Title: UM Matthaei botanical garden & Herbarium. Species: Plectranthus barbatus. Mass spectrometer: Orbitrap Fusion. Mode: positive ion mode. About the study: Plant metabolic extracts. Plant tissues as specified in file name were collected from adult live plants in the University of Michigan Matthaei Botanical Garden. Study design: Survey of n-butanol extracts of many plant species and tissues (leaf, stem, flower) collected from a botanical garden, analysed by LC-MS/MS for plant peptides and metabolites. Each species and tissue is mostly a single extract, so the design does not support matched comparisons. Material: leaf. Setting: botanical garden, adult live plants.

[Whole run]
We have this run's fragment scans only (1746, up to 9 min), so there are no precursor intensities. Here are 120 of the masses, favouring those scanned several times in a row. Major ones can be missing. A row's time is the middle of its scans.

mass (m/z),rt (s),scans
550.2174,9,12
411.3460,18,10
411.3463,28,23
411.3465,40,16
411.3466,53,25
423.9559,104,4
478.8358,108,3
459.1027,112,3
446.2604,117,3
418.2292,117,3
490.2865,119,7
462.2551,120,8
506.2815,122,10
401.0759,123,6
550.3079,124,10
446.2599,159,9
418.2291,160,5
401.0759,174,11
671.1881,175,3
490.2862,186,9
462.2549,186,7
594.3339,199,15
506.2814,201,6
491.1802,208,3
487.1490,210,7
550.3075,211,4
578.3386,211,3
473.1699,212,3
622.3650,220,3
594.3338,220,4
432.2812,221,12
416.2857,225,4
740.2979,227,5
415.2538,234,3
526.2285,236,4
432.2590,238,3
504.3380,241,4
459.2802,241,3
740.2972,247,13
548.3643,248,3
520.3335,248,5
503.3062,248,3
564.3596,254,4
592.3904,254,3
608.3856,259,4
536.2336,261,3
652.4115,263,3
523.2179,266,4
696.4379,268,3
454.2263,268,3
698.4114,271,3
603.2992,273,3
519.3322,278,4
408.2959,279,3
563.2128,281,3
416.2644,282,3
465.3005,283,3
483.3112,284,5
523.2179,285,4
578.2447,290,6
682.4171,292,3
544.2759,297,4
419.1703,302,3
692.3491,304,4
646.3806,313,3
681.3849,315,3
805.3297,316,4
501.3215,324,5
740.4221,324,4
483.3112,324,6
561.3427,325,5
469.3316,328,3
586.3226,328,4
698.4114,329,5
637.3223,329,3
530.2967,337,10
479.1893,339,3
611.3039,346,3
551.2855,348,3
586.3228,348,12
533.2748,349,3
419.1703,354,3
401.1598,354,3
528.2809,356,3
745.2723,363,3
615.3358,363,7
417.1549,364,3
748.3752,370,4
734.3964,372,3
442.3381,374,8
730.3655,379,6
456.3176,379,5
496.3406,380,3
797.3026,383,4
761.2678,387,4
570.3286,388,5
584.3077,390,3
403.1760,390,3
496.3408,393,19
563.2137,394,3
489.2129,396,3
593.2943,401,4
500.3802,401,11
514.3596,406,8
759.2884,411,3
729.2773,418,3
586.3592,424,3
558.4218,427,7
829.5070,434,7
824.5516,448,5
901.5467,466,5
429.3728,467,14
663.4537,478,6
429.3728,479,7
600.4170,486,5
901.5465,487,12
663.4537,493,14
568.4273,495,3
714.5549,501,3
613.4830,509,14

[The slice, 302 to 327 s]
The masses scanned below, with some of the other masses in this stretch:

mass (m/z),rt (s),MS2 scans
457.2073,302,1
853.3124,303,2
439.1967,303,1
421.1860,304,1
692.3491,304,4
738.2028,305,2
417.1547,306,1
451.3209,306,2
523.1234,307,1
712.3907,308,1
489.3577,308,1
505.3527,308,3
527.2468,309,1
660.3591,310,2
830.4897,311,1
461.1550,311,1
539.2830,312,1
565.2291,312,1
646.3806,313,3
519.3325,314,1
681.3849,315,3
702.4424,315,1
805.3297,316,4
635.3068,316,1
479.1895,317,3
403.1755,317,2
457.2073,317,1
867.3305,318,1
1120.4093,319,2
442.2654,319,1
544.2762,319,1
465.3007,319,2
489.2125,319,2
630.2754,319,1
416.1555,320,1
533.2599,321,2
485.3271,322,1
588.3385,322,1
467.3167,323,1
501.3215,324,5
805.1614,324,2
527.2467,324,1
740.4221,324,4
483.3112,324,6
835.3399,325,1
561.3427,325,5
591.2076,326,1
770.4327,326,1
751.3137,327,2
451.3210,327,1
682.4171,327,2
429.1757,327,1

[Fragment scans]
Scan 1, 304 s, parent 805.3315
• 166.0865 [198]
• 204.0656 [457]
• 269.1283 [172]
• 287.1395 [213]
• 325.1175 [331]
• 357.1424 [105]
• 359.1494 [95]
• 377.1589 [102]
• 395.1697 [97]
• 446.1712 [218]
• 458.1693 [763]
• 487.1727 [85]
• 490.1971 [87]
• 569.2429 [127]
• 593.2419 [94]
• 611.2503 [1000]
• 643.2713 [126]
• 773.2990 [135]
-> [M+H]+ of C41H48N4O13. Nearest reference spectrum Ep-PxB-5, C(Cc1c(C2c3[nH]c(Cc4[nH]c(C=O)c(C)c4CCOC4OC(CO)C(O)C(O)C4O)c(C)c3C(=O)C2C(=O)OC)[nH]c(C=C2NC(=O)C(C=C)=C2C)c1C)C(=O)O; the fit is partial, so an isomer is as likely.
Fragment ions:
  m/z 166.0865 C9H12NO2+
  m/z 204.0656 C11H10NO3+
  m/z 269.1283 C16H17N2O2+
  m/z 287.1395 C16H19N2O3+
  m/z 325.1175 C18H17N2O4+
  m/z 357.1424 C16H23NO8+•
  m/z 446.1712 C25H24N3O5+
  m/z 458.1693 C23H26N2O8+•
  m/z 487.1727 C24H27N2O9+
  m/z 490.1971 C27H28N3O6+

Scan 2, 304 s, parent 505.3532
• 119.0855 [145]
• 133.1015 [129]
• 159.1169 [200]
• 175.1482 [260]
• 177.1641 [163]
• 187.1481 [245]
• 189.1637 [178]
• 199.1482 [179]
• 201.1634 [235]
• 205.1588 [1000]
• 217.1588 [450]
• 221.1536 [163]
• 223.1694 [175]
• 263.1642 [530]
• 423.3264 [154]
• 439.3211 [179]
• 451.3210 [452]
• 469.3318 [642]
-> Likely formula C30H48O6 ([M+H]+, ion C30H49O6+).
Structure candidates for C30H48O6 [M+H]+, most likely first:
  Myrianthic acid, CC1CCC2(C(=O)O)CCC3(C)C(=CCC4C5(C)CC(O)C(O)C(C)(CO)C5CCC43C)C2C1(C)O: 0.08
  Arjungenin, CC1(C)CCC2(C(=O)O)CCC3(C)C(=CCC4C5(C)CC(O)C(O)C(C)(CO)C5CCC43C)C2C1O: 0.05
  1,2,3,19-Tetrahydroxyurs-12-en-28-oic acid, CC1CCC2(C(=O)O)CCC3(C)C(=CCC4C5(C)C(O)C(O)C(O)C(C)(C)C5CCC43C)C2C1(C)O: 0.04
  CC1CC(O)C2(C(=O)O)CCC3(C)C(=CCC4C5(C)CC(O)C(O)C(C)(CO)C5CCC43C)C2C1C: 0.04
  not listed: 0.79
Fragment ions:
  m/z 119.0855 C9H11+
  m/z 133.1015 C10H13+
  m/z 159.1169 C12H15+
  m/z 175.1482 C13H19+
  m/z 177.1641 C13H21+
  m/z 187.1481 C14H19+
  m/z 189.1637 C14H21+
  m/z 199.1482 C15H19+
  m/z 201.1634 C15H21+
  m/z 205.1588 C14H21O+
  m/z 217.1588 C15H21O+
  m/z 221.1536 C14H21O2+
  m/z 223.1694 C14H23O2+
  m/z 263.1642 C16H23O3+
  m/z 423.3264 C29H43O2+
  m/z 439.3211 C29H43O3+
  m/z 451.3210 C30H43O3+ loss of 3 H2O
  m/z 469.3318 C30H45O4+ loss of 2 H2O

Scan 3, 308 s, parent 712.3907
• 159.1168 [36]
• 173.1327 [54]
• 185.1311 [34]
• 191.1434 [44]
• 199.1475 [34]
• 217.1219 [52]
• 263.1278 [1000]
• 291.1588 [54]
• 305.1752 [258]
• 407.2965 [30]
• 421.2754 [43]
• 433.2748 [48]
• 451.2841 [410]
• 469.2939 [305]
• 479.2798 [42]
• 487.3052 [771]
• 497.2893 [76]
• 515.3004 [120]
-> Likely formula C36H54O13 ([M+NH4]+, ion C36H58NO13+).
Fragment ions:
  m/z 173.1327 C13H17+
  m/z 191.1434 C13H19O+
  m/z 217.1219 C14H17O2+
  m/z 263.1278 C15H19O4+
  m/z 291.1588 C17H23O4+
  m/z 305.1752 C18H25O4+
  m/z 469.2939 C29H41O5+
  m/z 487.3052 C29H43O6+
  m/z 515.3004 C30H43O7+ loss of C6H15NO6

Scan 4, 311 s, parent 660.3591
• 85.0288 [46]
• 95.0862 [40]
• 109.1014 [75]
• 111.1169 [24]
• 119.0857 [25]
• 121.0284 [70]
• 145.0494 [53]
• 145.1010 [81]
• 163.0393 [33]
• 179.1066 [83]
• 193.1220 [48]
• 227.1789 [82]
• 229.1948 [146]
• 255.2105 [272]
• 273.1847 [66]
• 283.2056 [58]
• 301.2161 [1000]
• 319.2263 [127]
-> Likely formula C32H50O13 ([M+NH4]+, ion C32H54NO13+). Likely class: Prenol lipids.
Fragment ions:
  m/z 85.0288 C4H5O2+
  m/z 95.0862 C7H11+
  m/z 109.1014 C8H13+
  m/z 121.0284 C7H5O2+
  m/z 145.0494 C6H9O4+
  m/z 145.1010 C11H13+
  m/z 179.1066 C11H15O2+
  m/z 193.1220 C12H17O2+
  m/z 227.1789 C17H23+
  m/z 229.1948 C17H25+
  m/z 255.2105 C19H27+
  m/z 273.1847 C18H25O2+
  m/z 283.2056 C20H27O+
  m/z 301.2161 C20H29O2+
  m/z 319.2263 C20H31O3+

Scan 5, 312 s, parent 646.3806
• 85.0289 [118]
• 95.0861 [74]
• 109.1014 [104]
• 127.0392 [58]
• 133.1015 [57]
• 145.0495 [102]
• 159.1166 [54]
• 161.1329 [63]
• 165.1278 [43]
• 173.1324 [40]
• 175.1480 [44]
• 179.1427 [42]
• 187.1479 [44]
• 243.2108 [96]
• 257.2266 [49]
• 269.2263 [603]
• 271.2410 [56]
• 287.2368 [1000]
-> Likely formula C32H52O12 ([M+NH4]+, ion C32H56NO12+). Likely class: Prenol lipids.
Fragment ions:
  m/z 85.0289 C4H5O2+
  m/z 95.0861 C7H11+
  m/z 109.1014 C8H13+
  m/z 127.0392 C6H7O3+
  m/z 133.1015 C10H13+
  m/z 145.0495 C6H9O4+
  m/z 159.1166 C12H15+
  m/z 161.1329 C12H17+
  m/z 165.1278 C11H17O+
  m/z 173.1324 C13H17+
  m/z 175.1480 C13H19+
  m/z 179.1427 C12H19O+
  m/z 187.1479 C14H19+
  m/z 243.2108 C18H27+
  m/z 257.2266 C19H29+
  m/z 269.2263 C20H29+
  m/z 287.2368 C20H31O+

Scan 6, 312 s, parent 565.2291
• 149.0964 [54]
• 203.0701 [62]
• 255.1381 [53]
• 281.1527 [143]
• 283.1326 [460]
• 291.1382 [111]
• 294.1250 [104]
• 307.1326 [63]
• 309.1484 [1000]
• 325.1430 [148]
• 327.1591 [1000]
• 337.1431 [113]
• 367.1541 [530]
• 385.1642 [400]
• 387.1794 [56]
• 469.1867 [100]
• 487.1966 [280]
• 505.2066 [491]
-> The ion is C28H37O12+.
Fragment ions:
  m/z 149.0964 C10H13O+
  m/z 203.0701 C12H11O3+
  m/z 255.1381 C17H19O2+
  m/z 283.1326 C18H19O3+
  m/z 291.1382 C20H19O2+
  m/z 294.1250 C19H18O3+•
  m/z 307.1326 C20H19O3+
  m/z 309.1484 C20H21O3+
  m/z 325.1430 C20H21O4+
  m/z 327.1591 C20H23O4+
  m/z 337.1431 C21H21O4+
  m/z 367.1541 C22H23O5+ loss of C6H14O7
  m/z 385.1642 C22H25O6+ loss of C6H12O6
  m/z 387.1794 C22H27O6+ loss of C6H10O6
  m/z 469.1867 C26H29O8+
  m/z 487.1966 C26H31O9+ loss of C2H6O3
  m/z 505.2066 C26H33O10+ loss of C2H4O2

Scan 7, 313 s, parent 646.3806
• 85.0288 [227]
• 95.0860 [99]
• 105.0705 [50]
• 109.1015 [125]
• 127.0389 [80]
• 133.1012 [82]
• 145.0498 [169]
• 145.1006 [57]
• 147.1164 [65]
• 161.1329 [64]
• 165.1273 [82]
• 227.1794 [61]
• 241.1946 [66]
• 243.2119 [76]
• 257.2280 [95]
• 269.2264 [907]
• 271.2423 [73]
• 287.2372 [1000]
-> Likely formula C32H52O12 ([M+NH4]+, ion C32H56NO12+). Likely class: Prenol lipids.
Fragment ions:
  m/z 85.0288 C4H5O2+
  m/z 95.0860 C7H11+
  m/z 105.0705 C8H9+
  m/z 109.1015 C8H13+
  m/z 127.0389 C6H7O3+
  m/z 133.1012 C10H13+
  m/z 145.0498 C6H9O4+
  m/z 145.1006 C11H13+
  m/z 147.1164 C11H15+
  m/z 161.1329 C12H17+
  m/z 165.1273 C11H17O+
  m/z 227.1794 C17H23+
  m/z 241.1946 C18H25+
  m/z 243.2119 C18H27+
  m/z 269.2264 C20H29+
  m/z 271.2423 C20H31+
  m/z 287.2372 C20H31O+

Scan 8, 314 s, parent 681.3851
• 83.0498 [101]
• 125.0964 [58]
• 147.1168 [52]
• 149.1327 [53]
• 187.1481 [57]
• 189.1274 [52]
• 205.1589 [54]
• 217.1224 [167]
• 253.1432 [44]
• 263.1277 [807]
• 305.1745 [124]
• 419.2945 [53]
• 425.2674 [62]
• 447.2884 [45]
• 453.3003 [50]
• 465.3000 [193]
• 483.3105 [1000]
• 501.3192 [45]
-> Likely formula C36H56O12 ([M+H]+, ion C36H57O12+).
Fragment ions:
  m/z 83.0498 C5H7O+
  m/z 125.0964 C8H13O+
  m/z 147.1168 C11H15+
  m/z 149.1327 C11H17+
  m/z 187.1481 C14H19+
  m/z 189.1274 C13H17O+
  m/z 205.1589 C14H21O+
  m/z 217.1224 C14H17O2+
  m/z 253.1432 C14H21O4+
  m/z 263.1277 C15H19O4+
  m/z 305.1745 C18H25O4+
  m/z 453.3003 C29H41O4+
  m/z 483.3105 C30H43O5+ loss of C6H14O7

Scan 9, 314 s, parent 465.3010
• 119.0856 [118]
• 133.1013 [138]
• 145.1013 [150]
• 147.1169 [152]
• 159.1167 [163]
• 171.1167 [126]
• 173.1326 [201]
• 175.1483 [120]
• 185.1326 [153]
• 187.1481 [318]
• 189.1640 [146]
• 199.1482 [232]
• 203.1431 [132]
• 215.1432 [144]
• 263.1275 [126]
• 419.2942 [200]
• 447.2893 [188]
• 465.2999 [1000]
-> The ion is C30H41O4+.
Fragment ions:
  m/z 119.0856 C9H11+
  m/z 133.1013 C10H13+
  m/z 145.1013 C11H13+
  m/z 147.1169 C11H15+
  m/z 159.1167 C12H15+
  m/z 171.1167 C13H15+
  m/z 173.1326 C13H17+
  m/z 175.1483 C13H19+
  m/z 185.1326 C14H17+
  m/z 187.1481 C14H19+
  m/z 189.1640 C14H21+
  m/z 199.1482 C15H19+
  m/z 203.1431 C14H19O+
  m/z 215.1432 C15H19O+
  m/z 263.1275 C15H19O4+
  m/z 419.2942 C29H39O2+ loss of CH2O2
  m/z 447.2893 C30H39O3+ loss of H2O
  m/z 465.2999 C30H41O4+ precursor

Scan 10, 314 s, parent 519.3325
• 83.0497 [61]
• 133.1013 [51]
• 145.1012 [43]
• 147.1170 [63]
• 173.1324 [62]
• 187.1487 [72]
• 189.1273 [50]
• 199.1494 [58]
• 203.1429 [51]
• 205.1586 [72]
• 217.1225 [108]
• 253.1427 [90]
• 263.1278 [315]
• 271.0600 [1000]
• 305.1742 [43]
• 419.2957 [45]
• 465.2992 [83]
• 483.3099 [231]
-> Ion formula probably C30H47O7+.
Fragment ions:
  m/z 83.0497 C5H7O+
  m/z 133.1013 C10H13+
  m/z 145.1012 C11H13+
  m/z 147.1170 C11H15+
  m/z 173.1324 C13H17+
  m/z 187.1487 C14H19+
  m/z 189.1273 C13H17O+
  m/z 203.1429 C14H19O+
  m/z 205.1586 C14H21O+
  m/z 217.1225 C14H17O2+
  m/z 253.1427 C14H21O4+
  m/z 263.1278 C15H19O4+
  m/z 271.0600 C15H11O5+
  m/z 305.1742 C18H25O4+
  m/z 419.2957 C29H39O2+
  m/z 465.2992 C30H41O4+ loss of 3 H2O
  m/z 483.3099 C30H43O5+ loss of 2 H2O

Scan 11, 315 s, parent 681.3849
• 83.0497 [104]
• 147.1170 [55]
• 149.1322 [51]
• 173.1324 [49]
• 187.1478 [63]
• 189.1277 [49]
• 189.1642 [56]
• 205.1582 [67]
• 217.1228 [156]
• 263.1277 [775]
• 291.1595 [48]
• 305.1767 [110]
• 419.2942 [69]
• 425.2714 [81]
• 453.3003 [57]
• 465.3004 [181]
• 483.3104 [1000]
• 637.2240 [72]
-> Likely formula C36H56O12 ([M+H]+, ion C36H57O12+).
Fragment ions:
  m/z 83.0497 C5H7O+
  m/z 147.1170 C11H15+
  m/z 149.1322 C11H17+
  m/z 173.1324 C13H17+
  m/z 187.1478 C14H19+
  m/z 189.1277 C13H17O+
  m/z 189.1642 C14H21+
  m/z 205.1582 C14H21O+
  m/z 217.1228 C14H17O2+
  m/z 263.1277 C15H19O4+
  m/z 291.1595 C17H23O4+
  m/z 453.3003 C29H41O4+
  m/z 483.3104 C30H43O5+ loss of C6H14O7

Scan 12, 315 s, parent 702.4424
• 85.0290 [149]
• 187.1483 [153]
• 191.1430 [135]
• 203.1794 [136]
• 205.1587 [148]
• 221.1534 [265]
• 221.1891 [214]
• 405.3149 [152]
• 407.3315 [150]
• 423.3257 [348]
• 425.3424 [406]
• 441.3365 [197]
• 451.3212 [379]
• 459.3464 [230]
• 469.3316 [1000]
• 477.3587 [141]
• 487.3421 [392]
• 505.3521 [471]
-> Likely formula C36H60O12 ([M+NH4]+, ion C36H64NO12+).

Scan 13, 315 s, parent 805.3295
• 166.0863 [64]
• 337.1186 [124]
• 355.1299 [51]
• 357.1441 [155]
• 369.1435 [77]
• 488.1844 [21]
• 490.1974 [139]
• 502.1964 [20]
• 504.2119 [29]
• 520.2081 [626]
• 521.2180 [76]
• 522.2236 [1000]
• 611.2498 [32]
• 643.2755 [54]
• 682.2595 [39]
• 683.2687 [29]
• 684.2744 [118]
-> Likely formula C41H48N4O13 ([M+H]+, ion C41H49N4O13+). Likely class: Tetrapyrroles and derivatives.
Fragment ions:
  m/z 166.0863 C9H12NO2+
  m/z 337.1186 C19H17N2O4+
  m/z 355.1299 C19H19N2O5+
  m/z 357.1441 C19H21N2O5+
  m/z 490.1974 C27H28N3O6+
  m/z 520.2081 C28H30N3O7+
  m/z 522.2236 C28H32N3O7+

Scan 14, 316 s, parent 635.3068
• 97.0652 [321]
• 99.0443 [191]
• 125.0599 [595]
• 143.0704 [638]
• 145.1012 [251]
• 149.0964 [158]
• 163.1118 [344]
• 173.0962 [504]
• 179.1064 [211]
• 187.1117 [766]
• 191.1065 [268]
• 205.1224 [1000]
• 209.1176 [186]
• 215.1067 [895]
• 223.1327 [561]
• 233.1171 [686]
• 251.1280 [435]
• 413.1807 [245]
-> Ion formula probably C33H47O12+.
Fragment ions:
  m/z 97.0652 C6H9O+
  m/z 99.0443 C5H7O2+
  m/z 125.0599 C7H9O2+
  m/z 143.0704 C7H11O3+
  m/z 145.1012 C11H13+
  m/z 149.0964 C10H13O+
  m/z 163.1118 C11H15O+
  m/z 173.0962 C12H13O+
  m/z 179.1064 C11H15O2+
  m/z 187.1117 C13H15O+
  m/z 191.1065 C12H15O2+
  m/z 205.1224 C13H17O2+
  m/z 209.1176 C12H17O3+
  m/z 215.1067 C14H15O2+
  m/z 223.1327 C13H19O3+
  m/z 233.1171 C14H17O3+
  m/z 251.1280 C14H19O4+
  m/z 413.1807 C20H29O9+

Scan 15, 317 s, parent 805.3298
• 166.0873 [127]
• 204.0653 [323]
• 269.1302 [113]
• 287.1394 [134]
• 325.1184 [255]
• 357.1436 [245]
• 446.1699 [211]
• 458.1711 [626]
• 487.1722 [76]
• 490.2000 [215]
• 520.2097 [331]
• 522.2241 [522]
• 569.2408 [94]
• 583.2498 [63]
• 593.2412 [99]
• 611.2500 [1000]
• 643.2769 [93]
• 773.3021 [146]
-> Level 3: C41H48N4O13 | [M+H]+ | Ep-PxB-5 or isomer | C=CC1=C(C)C(=Cc2[nH]c(C3c4[nH]c(Cc5[nH]c(C=O)c(C)c5CCOC5OC(CO)C(O)C(O)C5O)c(C)c4C(=O)C3C(=O)OC)c(CCC(=O)O)c2C)NC1=O.
Fragment ions:
  m/z 166.0873 C9H12NO2+
  m/z 204.0653 C11H10NO3+
  m/z 287.1394 C16H19N2O3+
  m/z 325.1184 C18H17N2O4+
  m/z 357.1436 C19H21N2O5+
  m/z 446.1699 C25H24N3O5+
  m/z 458.1711 C26H24N3O5+
  m/z 487.1722 C24H27N2O9+
  m/z 593.2412 C34H33N4O6+
  m/z 643.2769 C35H39N4O8+ loss of C6H10O5
  m/z 773.3021 C40H45N4O12+ loss of CH4O

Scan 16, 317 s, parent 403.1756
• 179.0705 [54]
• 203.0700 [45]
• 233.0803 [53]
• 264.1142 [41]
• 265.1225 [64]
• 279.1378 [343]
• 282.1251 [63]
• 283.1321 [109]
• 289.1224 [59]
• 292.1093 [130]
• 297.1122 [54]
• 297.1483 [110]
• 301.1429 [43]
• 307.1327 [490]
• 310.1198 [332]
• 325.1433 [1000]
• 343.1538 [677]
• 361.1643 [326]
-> Likely formula C22H26O7 ([M+H]+, ion C22H27O7+).
Fragment ions:
  m/z 179.0705 C10H11O3+
  m/z 203.0700 C12H11O3+
  m/z 233.0803 C13H13O4+ loss of C9H14O3
  m/z 265.1225 C18H17O2+ loss of C4H10O5
  m/z 279.1378 C19H19O2+ loss of C3H8O5
  m/z 283.1321 C18H19O3+ loss of C4H8O4
  m/z 289.1224 C20H17O2+
  m/z 292.1093 C19H16O3+•
  m/z 297.1122 C18H17O4+ loss of C4H10O3
  m/z 297.1483 C19H21O3+ loss of C3H6O4
  m/z 301.1429 C18H21O4+ loss of C4H6O3
  m/z 307.1327 C20H19O3+
  m/z 310.1198 C19H18O4+•
  m/z 325.1433 C20H21O4+ loss of C2H6O3
  m/z 343.1538 C20H23O5+ loss of C2H4O2
  m/z 361.1643 C20H25O6+ loss of C2H2O

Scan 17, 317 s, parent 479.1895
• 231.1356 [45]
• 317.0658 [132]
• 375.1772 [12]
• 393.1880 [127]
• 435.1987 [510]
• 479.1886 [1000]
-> Likely formula C22H32O10 ([M+Na]+, ion C22H32NaO10+).
Structure candidates for C22H32O10 [M+Na]+, most likely first:
  CC1=CC(=O)CC(C)(C)C1C=CC(C)OC1OC(COC(=O)CC(=O)O)C(O)C(O)C1O (in silico): 0.16
  not listed: 0.84
Fragment ions:
  m/z 231.1356 C13H20NaO2+
  m/z 393.1880 C19H30NaO7+ loss of C3H2O3
  m/z 435.1987 C21H32NaO8+ loss of CO2
  m/z 479.1886 C22H32NaO10+ precursor

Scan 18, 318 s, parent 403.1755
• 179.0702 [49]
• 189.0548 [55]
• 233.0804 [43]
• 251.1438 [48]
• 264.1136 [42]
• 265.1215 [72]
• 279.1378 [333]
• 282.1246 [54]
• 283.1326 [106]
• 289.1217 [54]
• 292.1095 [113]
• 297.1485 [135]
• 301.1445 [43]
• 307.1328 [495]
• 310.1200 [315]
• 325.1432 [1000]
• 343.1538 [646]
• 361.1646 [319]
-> Likely formula C22H26O7 ([M+H]+, ion C22H27O7+). Likely class: Prenol lipids.
Fragment ions:
  m/z 179.0702 C10H11O3+
  m/z 189.0548 C11H9O3+
  m/z 233.0804 C13H13O4+ loss of C9H14O3
  m/z 251.1438 C18H19O+ loss of C4H8O6
  m/z 279.1378 C19H19O2+ loss of C3H8O5
  m/z 283.1326 C18H19O3+ loss of C4H8O4
  m/z 289.1217 C20H17O2+
  m/z 292.1095 C19H16O3+•
  m/z 297.1485 C19H21O3+ loss of C3H6O4
  m/z 301.1445 C18H21O4+ loss of C4H6O3
  m/z 307.1328 C20H19O3+
  m/z 310.1200 C19H18O4+•
  m/z 325.1432 C20H21O4+ loss of C2H6O3
  m/z 343.1538 C20H23O5+ loss of C2H4O2
  m/z 361.1646 C20H25O6+ loss of C2H2O

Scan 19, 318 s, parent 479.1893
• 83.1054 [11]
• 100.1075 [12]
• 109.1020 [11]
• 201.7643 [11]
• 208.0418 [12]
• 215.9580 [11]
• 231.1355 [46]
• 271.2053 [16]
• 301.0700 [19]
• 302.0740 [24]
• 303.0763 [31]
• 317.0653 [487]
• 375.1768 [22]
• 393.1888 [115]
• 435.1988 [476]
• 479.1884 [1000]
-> Likely formula C22H32O10 ([M+Na]+, ion C22H32NaO10+).
Structure candidates for C22H32O10 [M+Na]+, most likely first:
  CC1=CC(=O)CC(C)(C)C1C=CC(C)OC1OC(COC(=O)CC(=O)O)C(O)C(O)C1O (in silico): 0.16
  not listed: 0.84
Fragment ions:
  m/z 231.1355 C13H20NaO2+
  m/z 375.1768 C19H28NaO6+ loss of C3H4O4
  m/z 393.1888 C19H30NaO7+ loss of C3H2O3
  m/z 435.1988 C21H32NaO8+ loss of CO2
  m/z 479.1884 C22H32NaO10+ precursor

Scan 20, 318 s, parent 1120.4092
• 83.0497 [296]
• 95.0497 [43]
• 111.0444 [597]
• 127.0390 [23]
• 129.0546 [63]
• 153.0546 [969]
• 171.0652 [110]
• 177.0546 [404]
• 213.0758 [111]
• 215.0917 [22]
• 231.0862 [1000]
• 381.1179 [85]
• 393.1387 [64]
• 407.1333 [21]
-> Fragments with one fitting formula: 153.0546 C8H9O3+, 129.0546 C6H9O3+, 111.0444 C6H7O2+, 83.0497 C5H7O+. Formula: undetermined. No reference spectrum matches.

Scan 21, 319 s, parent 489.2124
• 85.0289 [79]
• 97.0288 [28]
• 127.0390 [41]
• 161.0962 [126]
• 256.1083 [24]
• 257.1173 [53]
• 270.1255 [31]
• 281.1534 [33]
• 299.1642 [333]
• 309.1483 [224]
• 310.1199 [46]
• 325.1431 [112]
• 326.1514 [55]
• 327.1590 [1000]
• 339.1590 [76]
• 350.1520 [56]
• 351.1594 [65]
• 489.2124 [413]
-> The ion is C26H33O9+.
Fragment ions:
  m/z 85.0289 C4H5O2+
  m/z 127.0390 C6H7O3+
  m/z 161.0962 C11H13O+
  m/z 257.1173 C16H17O3+
  m/z 299.1642 C19H23O3+ loss of C7H10O6
  m/z 309.1483 C20H21O3+ loss of C6H12O6
  m/z 325.1431 C20H21O4+ loss of C6H12O5
  m/z 327.1590 C20H23O4+ loss of C6H10O5
  m/z 339.1590 C21H23O4+ loss of C5H10O5
  m/z 351.1594 C22H23O4+ loss of C4H10O5
  m/z 489.2124 C26H33O9+ precursor

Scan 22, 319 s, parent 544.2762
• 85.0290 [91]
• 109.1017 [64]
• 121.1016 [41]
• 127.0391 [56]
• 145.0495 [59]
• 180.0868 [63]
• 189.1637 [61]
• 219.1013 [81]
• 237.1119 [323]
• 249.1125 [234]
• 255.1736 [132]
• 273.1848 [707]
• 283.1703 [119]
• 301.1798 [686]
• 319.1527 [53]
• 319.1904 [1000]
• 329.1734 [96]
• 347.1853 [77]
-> Likely formula C26H38O11 ([M+NH4]+, ion C26H42NO11+). Likely class: Prenol lipids.
Fragment ions:
  m/z 85.0290 C4H5O2+
  m/z 109.1017 C8H13+
  m/z 121.1016 C9H13+
  m/z 127.0391 C6H7O3+
  m/z 145.0495 C6H9O4+
  m/z 180.0868 C6H14NO5+
  m/z 189.1637 C14H21+
  m/z 219.1013 C13H15O3+
  m/z 237.1119 C13H17O4+
  m/z 249.1125 C14H17O4+
  m/z 255.1736 C18H23O+
  m/z 273.1848 C18H25O2+
  m/z 283.1703 C19H23O2+
  m/z 301.1798 C19H25O3+
  m/z 319.1904 C19H27O4+
  m/z 347.1853 C20H27O5+ loss of C6H15NO6

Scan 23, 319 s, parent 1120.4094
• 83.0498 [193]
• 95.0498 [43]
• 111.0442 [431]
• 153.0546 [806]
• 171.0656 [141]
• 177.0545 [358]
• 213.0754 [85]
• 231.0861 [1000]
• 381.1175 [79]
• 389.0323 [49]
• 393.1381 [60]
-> Fragments with one fitting formula: 171.0656 C8H11O4+, 153.0546 C8H9O3+, 111.0442 C6H7O2+, 83.0498 C5H7O+. Formula: undetermined. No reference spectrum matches.

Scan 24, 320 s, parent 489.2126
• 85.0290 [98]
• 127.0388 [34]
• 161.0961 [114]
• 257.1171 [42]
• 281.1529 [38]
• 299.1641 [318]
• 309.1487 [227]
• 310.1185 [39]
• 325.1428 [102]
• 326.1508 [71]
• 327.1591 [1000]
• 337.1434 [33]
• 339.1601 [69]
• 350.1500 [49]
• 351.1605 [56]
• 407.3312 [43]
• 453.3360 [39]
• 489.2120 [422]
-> The ion is C26H33O9+.
Fragment ions:
  m/z 85.0290 C4H5O2+
  m/z 161.0961 C11H13O+
  m/z 257.1171 C16H17O3+
  m/z 299.1641 C19H23O3+ loss of C7H10O6
  m/z 309.1487 C20H21O3+ loss of C6H12O6
  m/z 325.1428 C20H21O4+ loss of C6H12O5
  m/z 327.1591 C20H23O4+ loss of C6H10O5
  m/z 339.1601 C21H23O4+ loss of C5H10O5
  m/z 351.1605 C22H23O4+ loss of C4H10O5
  m/z 489.2120 C26H33O9+ precursor

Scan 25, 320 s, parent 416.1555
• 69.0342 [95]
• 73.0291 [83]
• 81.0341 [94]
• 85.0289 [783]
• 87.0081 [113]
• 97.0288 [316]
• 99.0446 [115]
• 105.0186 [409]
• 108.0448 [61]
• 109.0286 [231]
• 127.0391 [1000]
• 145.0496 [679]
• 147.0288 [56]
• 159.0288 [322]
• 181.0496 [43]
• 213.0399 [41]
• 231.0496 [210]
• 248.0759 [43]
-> Likely formula C18H22O10 ([M+NH4]+, ion C18H26NO10+).
Fragment ions:
  m/z 69.0342 C4H5O+
  m/z 73.0291 C3H5O2+
  m/z 81.0341 C5H5O+
  m/z 85.0289 C4H5O2+
  m/z 87.0081 C3H3O3+
  m/z 97.0288 C5H5O2+
  m/z 99.0446 C5H7O2+
  m/z 105.0186 C3H5O4+
  m/z 109.0286 C6H5O2+
  m/z 127.0391 C6H7O3+
  m/z 145.0496 C6H9O4+
  m/z 147.0288 C5H7O5+
  m/z 159.0288 C6H7O5+
  m/z 181.0496 C9H9O4+
  m/z 213.0399 C9H9O6+
  m/z 231.0496 C9H11O7+ loss of C9H15NO3
  m/z 248.0759 C9H14NO7+ loss of C9H12O3

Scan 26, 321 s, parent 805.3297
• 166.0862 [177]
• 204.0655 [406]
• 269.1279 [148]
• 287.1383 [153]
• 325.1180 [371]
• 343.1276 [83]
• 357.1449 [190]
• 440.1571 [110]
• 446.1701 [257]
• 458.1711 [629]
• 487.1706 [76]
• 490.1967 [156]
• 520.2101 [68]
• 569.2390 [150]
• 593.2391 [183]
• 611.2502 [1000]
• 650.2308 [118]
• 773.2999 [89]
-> Tentative: Ep-PxB-5 (C41H48N4O13, [M+H]+), C=CC1=C(C)C(=Cc2[nH]c(C3c4[nH]c(Cc5[nH]c(C=O)c(C)c5CCOC5OC(CO)C(O)C(O)C5O)c(C)c4C(=O)C3C(=O)OC)c(CCC(=O)O)c2C)NC1=O, or a close isomer.
Fragment ions:
  m/z 166.0862 C9H12NO2+
  m/z 204.0655 C11H10NO3+
  m/z 269.1279 C16H17N2O2+
  m/z 287.1383 C16H19N2O3+
  m/z 325.1180 C18H17N2O4+
  m/z 357.1449 C19H21N2O5+
  m/z 440.1571 C20H26NO10+
  m/z 446.1701 C25H24N3O5+
  m/z 458.1711 C26H24N3O5+
  m/z 487.1706 C24H27N2O9+
  m/z 490.1967 C27H28N3O6+

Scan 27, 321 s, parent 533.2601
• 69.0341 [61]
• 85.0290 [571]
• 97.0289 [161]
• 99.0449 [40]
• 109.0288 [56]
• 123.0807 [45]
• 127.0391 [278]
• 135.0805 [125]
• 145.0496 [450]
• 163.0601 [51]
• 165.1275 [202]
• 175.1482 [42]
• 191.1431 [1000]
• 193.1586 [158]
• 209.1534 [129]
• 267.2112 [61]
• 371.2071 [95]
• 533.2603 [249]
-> The ion is C25H41O12+.
Fragment ions:
  m/z 69.0341 C4H5O+
  m/z 85.0290 C4H5O2+
  m/z 97.0289 C5H5O2+
  m/z 109.0288 C6H5O2+
  m/z 123.0807 C8H11O+
  m/z 127.0391 C6H7O3+
  m/z 135.0805 C9H11O+
  m/z 145.0496 C6H9O4+
  m/z 163.0601 C6H11O5+
  m/z 165.1275 C11H17O+
  m/z 175.1482 C13H19+
  m/z 191.1431 C13H19O+
  m/z 193.1586 C13H21O+
  m/z 209.1534 C13H21O2+
  m/z 267.2112 C20H27+
  m/z 371.2071 C19H31O7+ loss of C6H10O5
  m/z 533.2603 C25H41O12+ precursor

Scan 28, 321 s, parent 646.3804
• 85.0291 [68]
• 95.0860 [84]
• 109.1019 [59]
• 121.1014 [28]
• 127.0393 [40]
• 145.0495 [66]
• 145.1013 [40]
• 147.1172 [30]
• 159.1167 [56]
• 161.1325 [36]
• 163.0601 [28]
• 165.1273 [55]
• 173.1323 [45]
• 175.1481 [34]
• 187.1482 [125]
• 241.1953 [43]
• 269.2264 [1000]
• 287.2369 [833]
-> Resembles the [M+NH4]+ spectrum of Lyciumoside I (C=CC(C)(CCC=C(C)CCC=C(C)CCC=C(C)COC1OC(CO)C(O)C(O)C1O)OC1OC(CO)C(O)C(O)C1O, m/z 648.3954); the precursor differs by -H2. 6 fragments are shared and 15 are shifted. That gives C32H52O12 ([M+NH4]+). The link is tentative.
Fragment ions:
  m/z 109.1019 C8H13+
  m/z 121.1014 C9H13+
  m/z 145.0495 C6H9O4+
  m/z 145.1013 C11H13+
  m/z 147.1172 C11H15+
  m/z 159.1167 C12H15+
  m/z 161.1325 C12H17+
  m/z 163.0601 C6H11O5+
  m/z 173.1323 C13H17+
  m/z 175.1481 C13H19+
  m/z 187.1482 C14H19+
  m/z 269.2264 C20H29+
  m/z 287.2369 C20H31O+

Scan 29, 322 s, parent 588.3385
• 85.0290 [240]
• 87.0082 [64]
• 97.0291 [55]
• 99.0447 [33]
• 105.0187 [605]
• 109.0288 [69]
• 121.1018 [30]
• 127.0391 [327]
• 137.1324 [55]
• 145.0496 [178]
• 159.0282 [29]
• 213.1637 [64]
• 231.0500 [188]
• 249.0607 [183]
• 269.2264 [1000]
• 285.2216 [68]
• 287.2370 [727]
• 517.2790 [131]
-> Likely formula C29H46O11 ([M+NH4]+, ion C29H50NO11+). Likely class: Prenol lipids.
Fragment ions:
  m/z 85.0290 C4H5O2+
  m/z 87.0082 C3H3O3+
  m/z 97.0291 C5H5O2+
  m/z 105.0187 C3H5O4+
  m/z 109.0288 C6H5O2+
  m/z 127.0391 C6H7O3+
  m/z 137.1324 C10H17+
  m/z 145.0496 C6H9O4+
  m/z 213.1637 C16H21+
  m/z 231.0500 C9H11O7+
  m/z 249.0607 C9H13O8+
  m/z 269.2264 C20H29+
  m/z 285.2216 C20H29O+
  m/z 287.2370 C20H31O+
  m/z 517.2790 C29H41O8+

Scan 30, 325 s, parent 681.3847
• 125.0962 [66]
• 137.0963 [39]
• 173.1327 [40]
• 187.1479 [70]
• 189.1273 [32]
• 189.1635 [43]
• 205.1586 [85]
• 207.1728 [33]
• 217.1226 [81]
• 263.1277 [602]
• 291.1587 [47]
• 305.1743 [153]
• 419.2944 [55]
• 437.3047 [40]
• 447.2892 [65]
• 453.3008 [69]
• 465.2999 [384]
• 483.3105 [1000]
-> Likely formula C36H56O12 ([M+H]+, ion C36H57O12+).
Fragment ions:
  m/z 125.0962 C8H13O+
  m/z 187.1479 C14H19+
  m/z 189.1635 C14H21+
  m/z 205.1586 C14H21O+
  m/z 217.1226 C14H17O2+
  m/z 263.1277 C15H19O4+
  m/z 291.1587 C17H23O4+
  m/z 305.1743 C18H25O4+
  m/z 437.3047 C29H41O3+
  m/z 453.3008 C29H41O4+
  m/z 483.3105 C30H43O5+ loss of C6H14O7

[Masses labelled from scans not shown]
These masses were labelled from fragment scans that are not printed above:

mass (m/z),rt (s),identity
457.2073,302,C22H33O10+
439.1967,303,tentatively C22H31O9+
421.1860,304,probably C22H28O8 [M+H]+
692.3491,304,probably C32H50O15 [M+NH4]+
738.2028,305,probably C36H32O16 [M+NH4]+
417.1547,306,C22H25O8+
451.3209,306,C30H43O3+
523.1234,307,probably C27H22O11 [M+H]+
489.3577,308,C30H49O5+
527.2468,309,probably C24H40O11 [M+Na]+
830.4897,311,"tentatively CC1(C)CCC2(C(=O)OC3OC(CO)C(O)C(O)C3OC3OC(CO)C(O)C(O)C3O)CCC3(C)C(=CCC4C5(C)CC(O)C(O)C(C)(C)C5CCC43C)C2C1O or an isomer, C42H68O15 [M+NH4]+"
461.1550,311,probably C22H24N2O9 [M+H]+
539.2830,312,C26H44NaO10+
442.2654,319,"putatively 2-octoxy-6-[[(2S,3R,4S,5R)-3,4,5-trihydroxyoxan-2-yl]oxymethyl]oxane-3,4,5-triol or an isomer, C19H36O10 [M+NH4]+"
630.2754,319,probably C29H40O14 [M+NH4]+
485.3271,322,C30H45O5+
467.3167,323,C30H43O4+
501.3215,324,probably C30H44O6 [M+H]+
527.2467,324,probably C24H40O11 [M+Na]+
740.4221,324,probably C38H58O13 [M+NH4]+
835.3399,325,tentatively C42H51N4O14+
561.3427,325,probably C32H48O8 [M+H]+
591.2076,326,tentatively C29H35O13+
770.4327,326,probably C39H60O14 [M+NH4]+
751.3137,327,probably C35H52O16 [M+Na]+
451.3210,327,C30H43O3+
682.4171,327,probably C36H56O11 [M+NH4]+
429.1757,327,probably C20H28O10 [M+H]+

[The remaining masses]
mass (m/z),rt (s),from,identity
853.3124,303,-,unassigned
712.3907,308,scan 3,probably C36H54O13 [M+NH4]+
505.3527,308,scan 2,probably C30H48O6 [M+H]+
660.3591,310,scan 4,probably C32H50O13 [M+NH4]+
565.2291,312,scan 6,C28H37O12+
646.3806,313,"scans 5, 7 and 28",probably C32H52O12 [M+NH4]+
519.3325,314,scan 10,tentatively C30H47O7+
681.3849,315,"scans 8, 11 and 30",probably C36H56O12 [M+H]+
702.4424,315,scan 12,probably C36H60O12 [M+NH4]+
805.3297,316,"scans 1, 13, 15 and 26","tentatively Ep-PxB-5 or an isomer, C41H48N4O13 [M+H]+"
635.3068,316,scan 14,tentatively C33H47O12+
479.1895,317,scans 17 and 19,probably C22H32O10 [M+Na]+
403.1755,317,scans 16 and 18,probably C22H26O7 [M+H]+
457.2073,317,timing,probably [M+H]+ of the molecule that gives 479.1895 (C22H32O10)
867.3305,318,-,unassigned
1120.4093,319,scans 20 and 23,unassigned
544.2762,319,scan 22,probably C26H38O11 [M+NH4]+
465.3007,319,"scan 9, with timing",probably [M+H-2H2O]+ of the molecule that gives 501.3215 (C30H44O6)
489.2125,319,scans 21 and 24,C26H33O9+
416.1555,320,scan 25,probably C18H22O10 [M+NH4]+
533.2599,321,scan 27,C25H41O12+
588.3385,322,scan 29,probably C29H46O11 [M+NH4]+
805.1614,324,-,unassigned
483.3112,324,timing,probably [M+H-H2O]+ of the molecule that gives 501.3215 (C30H44O6)

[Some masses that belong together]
- At 317 s, 2 masses probably come from one molecule, C22H32O10: 479.1895 [M+Na]+ and 457.2073 [M+H]+.
- At 324 s, 3 masses probably come from one molecule, C30H44O6: 501.3215 [M+H]+, 483.3112 [M+H-H2O]+ and 465.3007 [M+H-2H2O]+.